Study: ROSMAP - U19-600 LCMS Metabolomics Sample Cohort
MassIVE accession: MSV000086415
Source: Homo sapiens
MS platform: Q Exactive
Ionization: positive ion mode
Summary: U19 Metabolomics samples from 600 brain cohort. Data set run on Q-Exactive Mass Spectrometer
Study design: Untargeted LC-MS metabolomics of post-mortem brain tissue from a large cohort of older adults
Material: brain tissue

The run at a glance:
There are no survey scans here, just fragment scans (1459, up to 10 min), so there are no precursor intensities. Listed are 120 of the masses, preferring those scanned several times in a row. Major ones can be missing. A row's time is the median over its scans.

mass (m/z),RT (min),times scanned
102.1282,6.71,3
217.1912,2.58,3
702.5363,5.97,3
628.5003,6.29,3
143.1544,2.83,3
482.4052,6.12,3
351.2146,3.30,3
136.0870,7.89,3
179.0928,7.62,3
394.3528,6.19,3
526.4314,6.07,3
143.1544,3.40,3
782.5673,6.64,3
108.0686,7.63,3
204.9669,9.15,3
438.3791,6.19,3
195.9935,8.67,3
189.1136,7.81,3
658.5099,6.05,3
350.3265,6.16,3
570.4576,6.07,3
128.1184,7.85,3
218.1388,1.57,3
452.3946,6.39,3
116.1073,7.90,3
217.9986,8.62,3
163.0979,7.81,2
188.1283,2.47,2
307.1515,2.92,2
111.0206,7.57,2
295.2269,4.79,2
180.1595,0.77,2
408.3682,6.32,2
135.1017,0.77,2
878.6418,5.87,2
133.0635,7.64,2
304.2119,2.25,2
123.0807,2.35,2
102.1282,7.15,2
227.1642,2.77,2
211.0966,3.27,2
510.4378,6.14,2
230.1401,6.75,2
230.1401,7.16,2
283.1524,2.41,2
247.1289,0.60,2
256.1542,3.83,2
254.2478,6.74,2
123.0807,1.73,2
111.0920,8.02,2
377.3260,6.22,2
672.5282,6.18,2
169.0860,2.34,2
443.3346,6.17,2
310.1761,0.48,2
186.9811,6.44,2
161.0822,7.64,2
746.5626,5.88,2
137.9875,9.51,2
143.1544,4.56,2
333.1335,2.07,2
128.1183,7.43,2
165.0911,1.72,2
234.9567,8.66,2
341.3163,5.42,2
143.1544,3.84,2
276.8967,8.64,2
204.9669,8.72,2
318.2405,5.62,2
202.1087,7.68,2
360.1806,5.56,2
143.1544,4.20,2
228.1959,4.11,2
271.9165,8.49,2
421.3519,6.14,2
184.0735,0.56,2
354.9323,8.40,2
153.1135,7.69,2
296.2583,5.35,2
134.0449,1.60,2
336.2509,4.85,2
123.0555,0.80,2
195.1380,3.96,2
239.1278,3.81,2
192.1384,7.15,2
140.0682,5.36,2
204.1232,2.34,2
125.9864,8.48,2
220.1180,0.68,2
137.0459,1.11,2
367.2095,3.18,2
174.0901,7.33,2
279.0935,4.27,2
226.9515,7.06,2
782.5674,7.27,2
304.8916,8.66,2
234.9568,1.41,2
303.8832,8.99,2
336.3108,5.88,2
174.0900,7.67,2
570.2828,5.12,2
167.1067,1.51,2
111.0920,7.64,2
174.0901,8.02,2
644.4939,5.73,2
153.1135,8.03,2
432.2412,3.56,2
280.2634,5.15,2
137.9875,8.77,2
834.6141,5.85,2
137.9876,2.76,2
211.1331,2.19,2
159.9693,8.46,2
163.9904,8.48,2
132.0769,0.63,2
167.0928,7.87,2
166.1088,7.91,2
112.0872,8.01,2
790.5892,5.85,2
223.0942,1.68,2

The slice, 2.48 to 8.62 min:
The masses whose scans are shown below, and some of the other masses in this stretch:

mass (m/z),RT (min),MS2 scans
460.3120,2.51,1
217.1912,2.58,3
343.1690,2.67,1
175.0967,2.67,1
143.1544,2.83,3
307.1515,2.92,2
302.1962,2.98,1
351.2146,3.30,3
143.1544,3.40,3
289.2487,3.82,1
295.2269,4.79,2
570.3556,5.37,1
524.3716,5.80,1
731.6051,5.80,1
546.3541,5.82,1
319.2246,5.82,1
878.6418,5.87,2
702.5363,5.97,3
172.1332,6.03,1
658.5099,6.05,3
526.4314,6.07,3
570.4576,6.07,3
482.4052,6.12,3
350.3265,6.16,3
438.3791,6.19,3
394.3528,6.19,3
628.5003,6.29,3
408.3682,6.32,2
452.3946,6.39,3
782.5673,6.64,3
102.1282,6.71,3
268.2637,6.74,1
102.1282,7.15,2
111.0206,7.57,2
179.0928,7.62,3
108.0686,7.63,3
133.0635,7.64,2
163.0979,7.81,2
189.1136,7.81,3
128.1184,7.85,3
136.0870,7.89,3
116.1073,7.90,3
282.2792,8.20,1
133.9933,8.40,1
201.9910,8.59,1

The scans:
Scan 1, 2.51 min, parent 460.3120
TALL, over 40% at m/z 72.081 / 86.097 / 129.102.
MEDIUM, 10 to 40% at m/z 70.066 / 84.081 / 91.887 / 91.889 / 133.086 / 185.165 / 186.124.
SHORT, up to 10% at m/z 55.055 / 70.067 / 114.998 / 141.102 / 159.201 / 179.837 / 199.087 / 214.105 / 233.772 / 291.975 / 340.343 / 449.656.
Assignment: Fragments with one fitting formula: 133.086 C6H13O3+, 129.102 C6H13N2O+, 86.097 C5H12N+, 84.081 C5H10N+, 72.081 C4H10N+. Possible markers: 86.097 (leucine or isoleucine immonium), 84.081 (lysine or pipecolate immonium).

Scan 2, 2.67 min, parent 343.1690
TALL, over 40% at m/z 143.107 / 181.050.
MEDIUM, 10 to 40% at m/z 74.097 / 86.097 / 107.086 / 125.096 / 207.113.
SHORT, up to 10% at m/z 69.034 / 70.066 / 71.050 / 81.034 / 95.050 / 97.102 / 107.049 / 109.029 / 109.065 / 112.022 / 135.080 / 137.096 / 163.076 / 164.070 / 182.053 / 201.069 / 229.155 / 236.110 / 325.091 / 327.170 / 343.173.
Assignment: Fragments with one fitting formula: 143.107 C8H15O2+, 125.096 C8H13O+, 107.086 C8H11+, 86.097 C5H12N+, 74.097 C4H12N+. Possible markers: 86.097 (leucine or isoleucine immonium).

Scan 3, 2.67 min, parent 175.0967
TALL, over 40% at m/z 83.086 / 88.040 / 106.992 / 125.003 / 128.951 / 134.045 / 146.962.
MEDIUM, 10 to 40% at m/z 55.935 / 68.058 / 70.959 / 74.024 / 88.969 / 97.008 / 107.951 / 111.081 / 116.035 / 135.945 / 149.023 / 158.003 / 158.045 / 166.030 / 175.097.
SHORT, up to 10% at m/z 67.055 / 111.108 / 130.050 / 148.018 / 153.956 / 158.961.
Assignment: Mass differences fit CH2O2 + H2O to 111.081. Ion formula C8H15O4+; adduct and structure open. A better scan would help confirm this. Much of the strong signal is not assigned to this ion.

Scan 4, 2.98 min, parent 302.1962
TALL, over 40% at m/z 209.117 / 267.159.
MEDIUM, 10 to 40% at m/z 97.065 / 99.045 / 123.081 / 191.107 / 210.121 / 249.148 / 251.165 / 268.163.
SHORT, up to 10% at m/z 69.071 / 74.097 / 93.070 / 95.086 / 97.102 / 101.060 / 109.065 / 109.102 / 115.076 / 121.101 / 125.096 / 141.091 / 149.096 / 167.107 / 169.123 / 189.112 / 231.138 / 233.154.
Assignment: Mass differences fit H2O + NH3 to 267.159. C15H28NO5+; most likely C15H24O5 as [M+NH4]+. No structure assigned.

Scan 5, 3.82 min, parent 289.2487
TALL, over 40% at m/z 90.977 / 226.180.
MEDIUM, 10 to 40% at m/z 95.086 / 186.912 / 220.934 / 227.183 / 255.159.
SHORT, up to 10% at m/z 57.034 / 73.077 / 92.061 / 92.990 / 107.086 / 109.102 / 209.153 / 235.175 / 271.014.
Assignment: Fragments with one fitting formula: 109.102 C8H13+, 95.086 C7H11+.

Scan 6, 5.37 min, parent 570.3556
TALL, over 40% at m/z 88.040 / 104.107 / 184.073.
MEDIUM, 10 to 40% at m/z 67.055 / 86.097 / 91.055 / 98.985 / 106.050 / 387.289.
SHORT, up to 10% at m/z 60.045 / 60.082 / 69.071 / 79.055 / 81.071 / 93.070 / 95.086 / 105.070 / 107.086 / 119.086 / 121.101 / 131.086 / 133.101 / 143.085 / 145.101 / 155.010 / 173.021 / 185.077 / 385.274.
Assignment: lysophosphatidylcholine; LPC 22:5; C30H52NO7P; [M+H]+.

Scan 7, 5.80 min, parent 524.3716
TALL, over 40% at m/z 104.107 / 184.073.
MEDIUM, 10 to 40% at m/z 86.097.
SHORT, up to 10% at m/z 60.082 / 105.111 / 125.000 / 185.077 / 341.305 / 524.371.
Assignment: Lipid: LPC 18:0 (C26H54NO7P, [M+H]+).

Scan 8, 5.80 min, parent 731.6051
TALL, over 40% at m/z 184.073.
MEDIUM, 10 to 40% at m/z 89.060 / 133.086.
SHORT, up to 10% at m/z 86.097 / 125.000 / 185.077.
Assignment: Level 3: SM 36:1;O2 | C41H83N2O6P | [M+H]+.

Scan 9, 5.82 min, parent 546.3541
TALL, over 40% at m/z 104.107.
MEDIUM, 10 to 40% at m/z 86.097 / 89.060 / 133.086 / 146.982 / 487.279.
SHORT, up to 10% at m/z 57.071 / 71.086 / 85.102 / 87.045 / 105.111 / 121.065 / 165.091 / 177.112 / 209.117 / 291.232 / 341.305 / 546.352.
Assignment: Comes out with scan 7, and the two masses fit one molecule, C26H54NO7P, as [M+H]+ there and [M+Na]+ here. [M+Na]+ of C26H54NO7P. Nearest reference: LPC 18:0; the fit is partial.

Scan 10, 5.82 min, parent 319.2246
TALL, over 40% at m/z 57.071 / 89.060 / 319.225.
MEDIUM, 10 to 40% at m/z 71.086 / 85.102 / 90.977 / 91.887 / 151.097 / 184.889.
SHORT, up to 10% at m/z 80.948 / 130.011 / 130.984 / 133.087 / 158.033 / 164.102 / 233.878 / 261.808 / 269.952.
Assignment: Ion formula C18H32NaO3+; adduct and structure open. Another ion of the same compound would help confirm this.

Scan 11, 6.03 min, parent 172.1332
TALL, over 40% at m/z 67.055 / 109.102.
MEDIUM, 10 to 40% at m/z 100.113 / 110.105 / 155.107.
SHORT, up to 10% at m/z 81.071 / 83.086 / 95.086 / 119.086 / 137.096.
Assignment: Mass differences fit NH3 to 155.107. C9H18NO2+; most likely C9H14O2 as [M+NH4]+. No structure assigned.

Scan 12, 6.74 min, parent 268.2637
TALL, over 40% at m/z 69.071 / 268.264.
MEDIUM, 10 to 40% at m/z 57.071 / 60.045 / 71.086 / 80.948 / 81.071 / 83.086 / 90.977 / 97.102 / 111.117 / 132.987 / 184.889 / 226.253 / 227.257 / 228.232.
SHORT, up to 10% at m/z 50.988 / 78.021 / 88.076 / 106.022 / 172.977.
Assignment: Mass differences fit C2H2O to 226.253. Ion formula C17H34NO+; adduct and structure open. A better scan would help confirm this.
Candidates for C17H33NO [M+H]+, with the chance of each: 0.11 N-[(E)-pentadec-2-enyl]acetamide, CCCCCCCCCCCCC=CCNC(C)=O; 0.89 something else

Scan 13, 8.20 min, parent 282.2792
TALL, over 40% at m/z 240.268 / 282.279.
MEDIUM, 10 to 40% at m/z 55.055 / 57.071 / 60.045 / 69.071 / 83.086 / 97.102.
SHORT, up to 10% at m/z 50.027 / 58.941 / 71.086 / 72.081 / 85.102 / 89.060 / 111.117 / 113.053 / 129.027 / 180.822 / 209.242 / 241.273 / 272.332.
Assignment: Mass differences fit C2H2O to 240.268. Ion formula C18H36NO+; adduct and structure open.
Candidates, with the chance of each: 0.26 N-[(E)-hexadec-2-enyl]acetamide, CCCCCCCCCCCCCC=CCNC(C)=O as [M+H]+; 0.08 N-[(2S,3R)-3-hydroxyhexadecan-2-yl]acetamide, CCCCCCCCCCCCCC(O)C(C)NC(C)=O as [M+H-H2O]+; 0.66 something else

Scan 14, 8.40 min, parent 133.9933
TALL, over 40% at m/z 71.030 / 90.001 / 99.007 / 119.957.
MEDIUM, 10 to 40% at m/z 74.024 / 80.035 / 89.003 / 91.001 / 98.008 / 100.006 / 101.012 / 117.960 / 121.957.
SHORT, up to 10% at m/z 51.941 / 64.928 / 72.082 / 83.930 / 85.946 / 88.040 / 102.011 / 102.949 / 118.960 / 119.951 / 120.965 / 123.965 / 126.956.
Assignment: Mass differences fit H2S to 100.006.

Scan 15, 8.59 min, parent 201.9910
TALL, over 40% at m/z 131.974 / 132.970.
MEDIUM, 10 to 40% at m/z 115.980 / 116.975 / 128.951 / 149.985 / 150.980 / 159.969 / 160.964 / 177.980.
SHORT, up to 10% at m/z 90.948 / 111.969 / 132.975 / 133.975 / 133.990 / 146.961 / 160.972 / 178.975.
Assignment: Reads as inorganic or metal-containing ion.

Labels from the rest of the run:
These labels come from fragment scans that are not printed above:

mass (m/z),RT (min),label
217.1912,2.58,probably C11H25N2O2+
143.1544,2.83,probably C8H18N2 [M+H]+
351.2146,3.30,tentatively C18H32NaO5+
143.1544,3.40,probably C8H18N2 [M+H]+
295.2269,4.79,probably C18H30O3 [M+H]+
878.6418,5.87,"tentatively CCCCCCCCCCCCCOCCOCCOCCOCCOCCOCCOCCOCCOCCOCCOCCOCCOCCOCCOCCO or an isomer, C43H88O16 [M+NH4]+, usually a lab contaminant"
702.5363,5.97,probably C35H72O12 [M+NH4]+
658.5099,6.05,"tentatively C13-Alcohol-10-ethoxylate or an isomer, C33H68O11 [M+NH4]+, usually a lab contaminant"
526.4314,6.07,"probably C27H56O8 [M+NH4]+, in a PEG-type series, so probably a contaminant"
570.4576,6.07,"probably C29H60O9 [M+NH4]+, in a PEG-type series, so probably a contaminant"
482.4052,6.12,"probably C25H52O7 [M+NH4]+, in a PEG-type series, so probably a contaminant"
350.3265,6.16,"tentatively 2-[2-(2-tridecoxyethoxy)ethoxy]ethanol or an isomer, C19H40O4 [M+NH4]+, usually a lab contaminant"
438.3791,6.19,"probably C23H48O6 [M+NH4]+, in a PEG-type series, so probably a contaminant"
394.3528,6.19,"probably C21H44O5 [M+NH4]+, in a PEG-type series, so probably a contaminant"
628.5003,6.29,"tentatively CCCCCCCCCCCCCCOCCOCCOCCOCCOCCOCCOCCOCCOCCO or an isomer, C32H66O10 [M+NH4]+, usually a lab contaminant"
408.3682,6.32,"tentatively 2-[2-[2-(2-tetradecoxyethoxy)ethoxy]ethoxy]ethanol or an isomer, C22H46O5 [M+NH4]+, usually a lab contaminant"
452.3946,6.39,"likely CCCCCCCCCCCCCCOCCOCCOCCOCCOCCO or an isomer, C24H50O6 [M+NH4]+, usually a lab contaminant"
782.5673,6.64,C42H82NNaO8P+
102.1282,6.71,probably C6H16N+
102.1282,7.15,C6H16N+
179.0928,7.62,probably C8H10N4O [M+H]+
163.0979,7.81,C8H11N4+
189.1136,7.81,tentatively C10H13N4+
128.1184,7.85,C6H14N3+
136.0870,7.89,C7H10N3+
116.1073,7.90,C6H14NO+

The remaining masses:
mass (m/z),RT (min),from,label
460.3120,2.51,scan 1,unlabelled
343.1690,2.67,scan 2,unlabelled
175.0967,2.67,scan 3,probably C8H15O4+ (the spectrum may be mixed)
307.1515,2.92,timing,probably [M+Na]+ of the molecule that gives 302.1962 (C15H24O5)
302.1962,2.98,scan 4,probably C15H24O5 [M+NH4]+
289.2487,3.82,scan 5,unlabelled
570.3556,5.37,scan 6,"LPC 22:5, C30H52NO7P [M+H]+"
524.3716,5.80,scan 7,"LPC 18:0, C26H54NO7P [M+H]+"
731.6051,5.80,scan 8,"SM 36:1;O2, C41H83N2O6P [M+H]+"
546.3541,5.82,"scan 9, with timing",probably [M+Na]+ of the molecule that gives 524.3716 (LPC 18:0)
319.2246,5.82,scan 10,probably C18H32NaO3+
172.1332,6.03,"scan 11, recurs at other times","probably C9H14O2 [M+NH4]+ (perhaps background, or a peak's tail)"
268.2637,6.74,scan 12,probably C17H34NO+
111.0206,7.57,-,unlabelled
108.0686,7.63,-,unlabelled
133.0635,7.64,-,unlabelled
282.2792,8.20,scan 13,C18H36NO+
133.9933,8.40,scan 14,unlabelled
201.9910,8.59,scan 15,probably an inorganic or metal-containing ion

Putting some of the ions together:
- At 2.98 min, 2 masses probably come from one molecule, C15H24O5: 302.1962 [M+NH4]+ and 307.1515 [M+Na]+.
- At 5.80 min, 2 masses probably come from one molecule, LPC 18:0 (C26H54NO7P): 524.3716 [M+H]+ and 546.3541 [M+Na]+.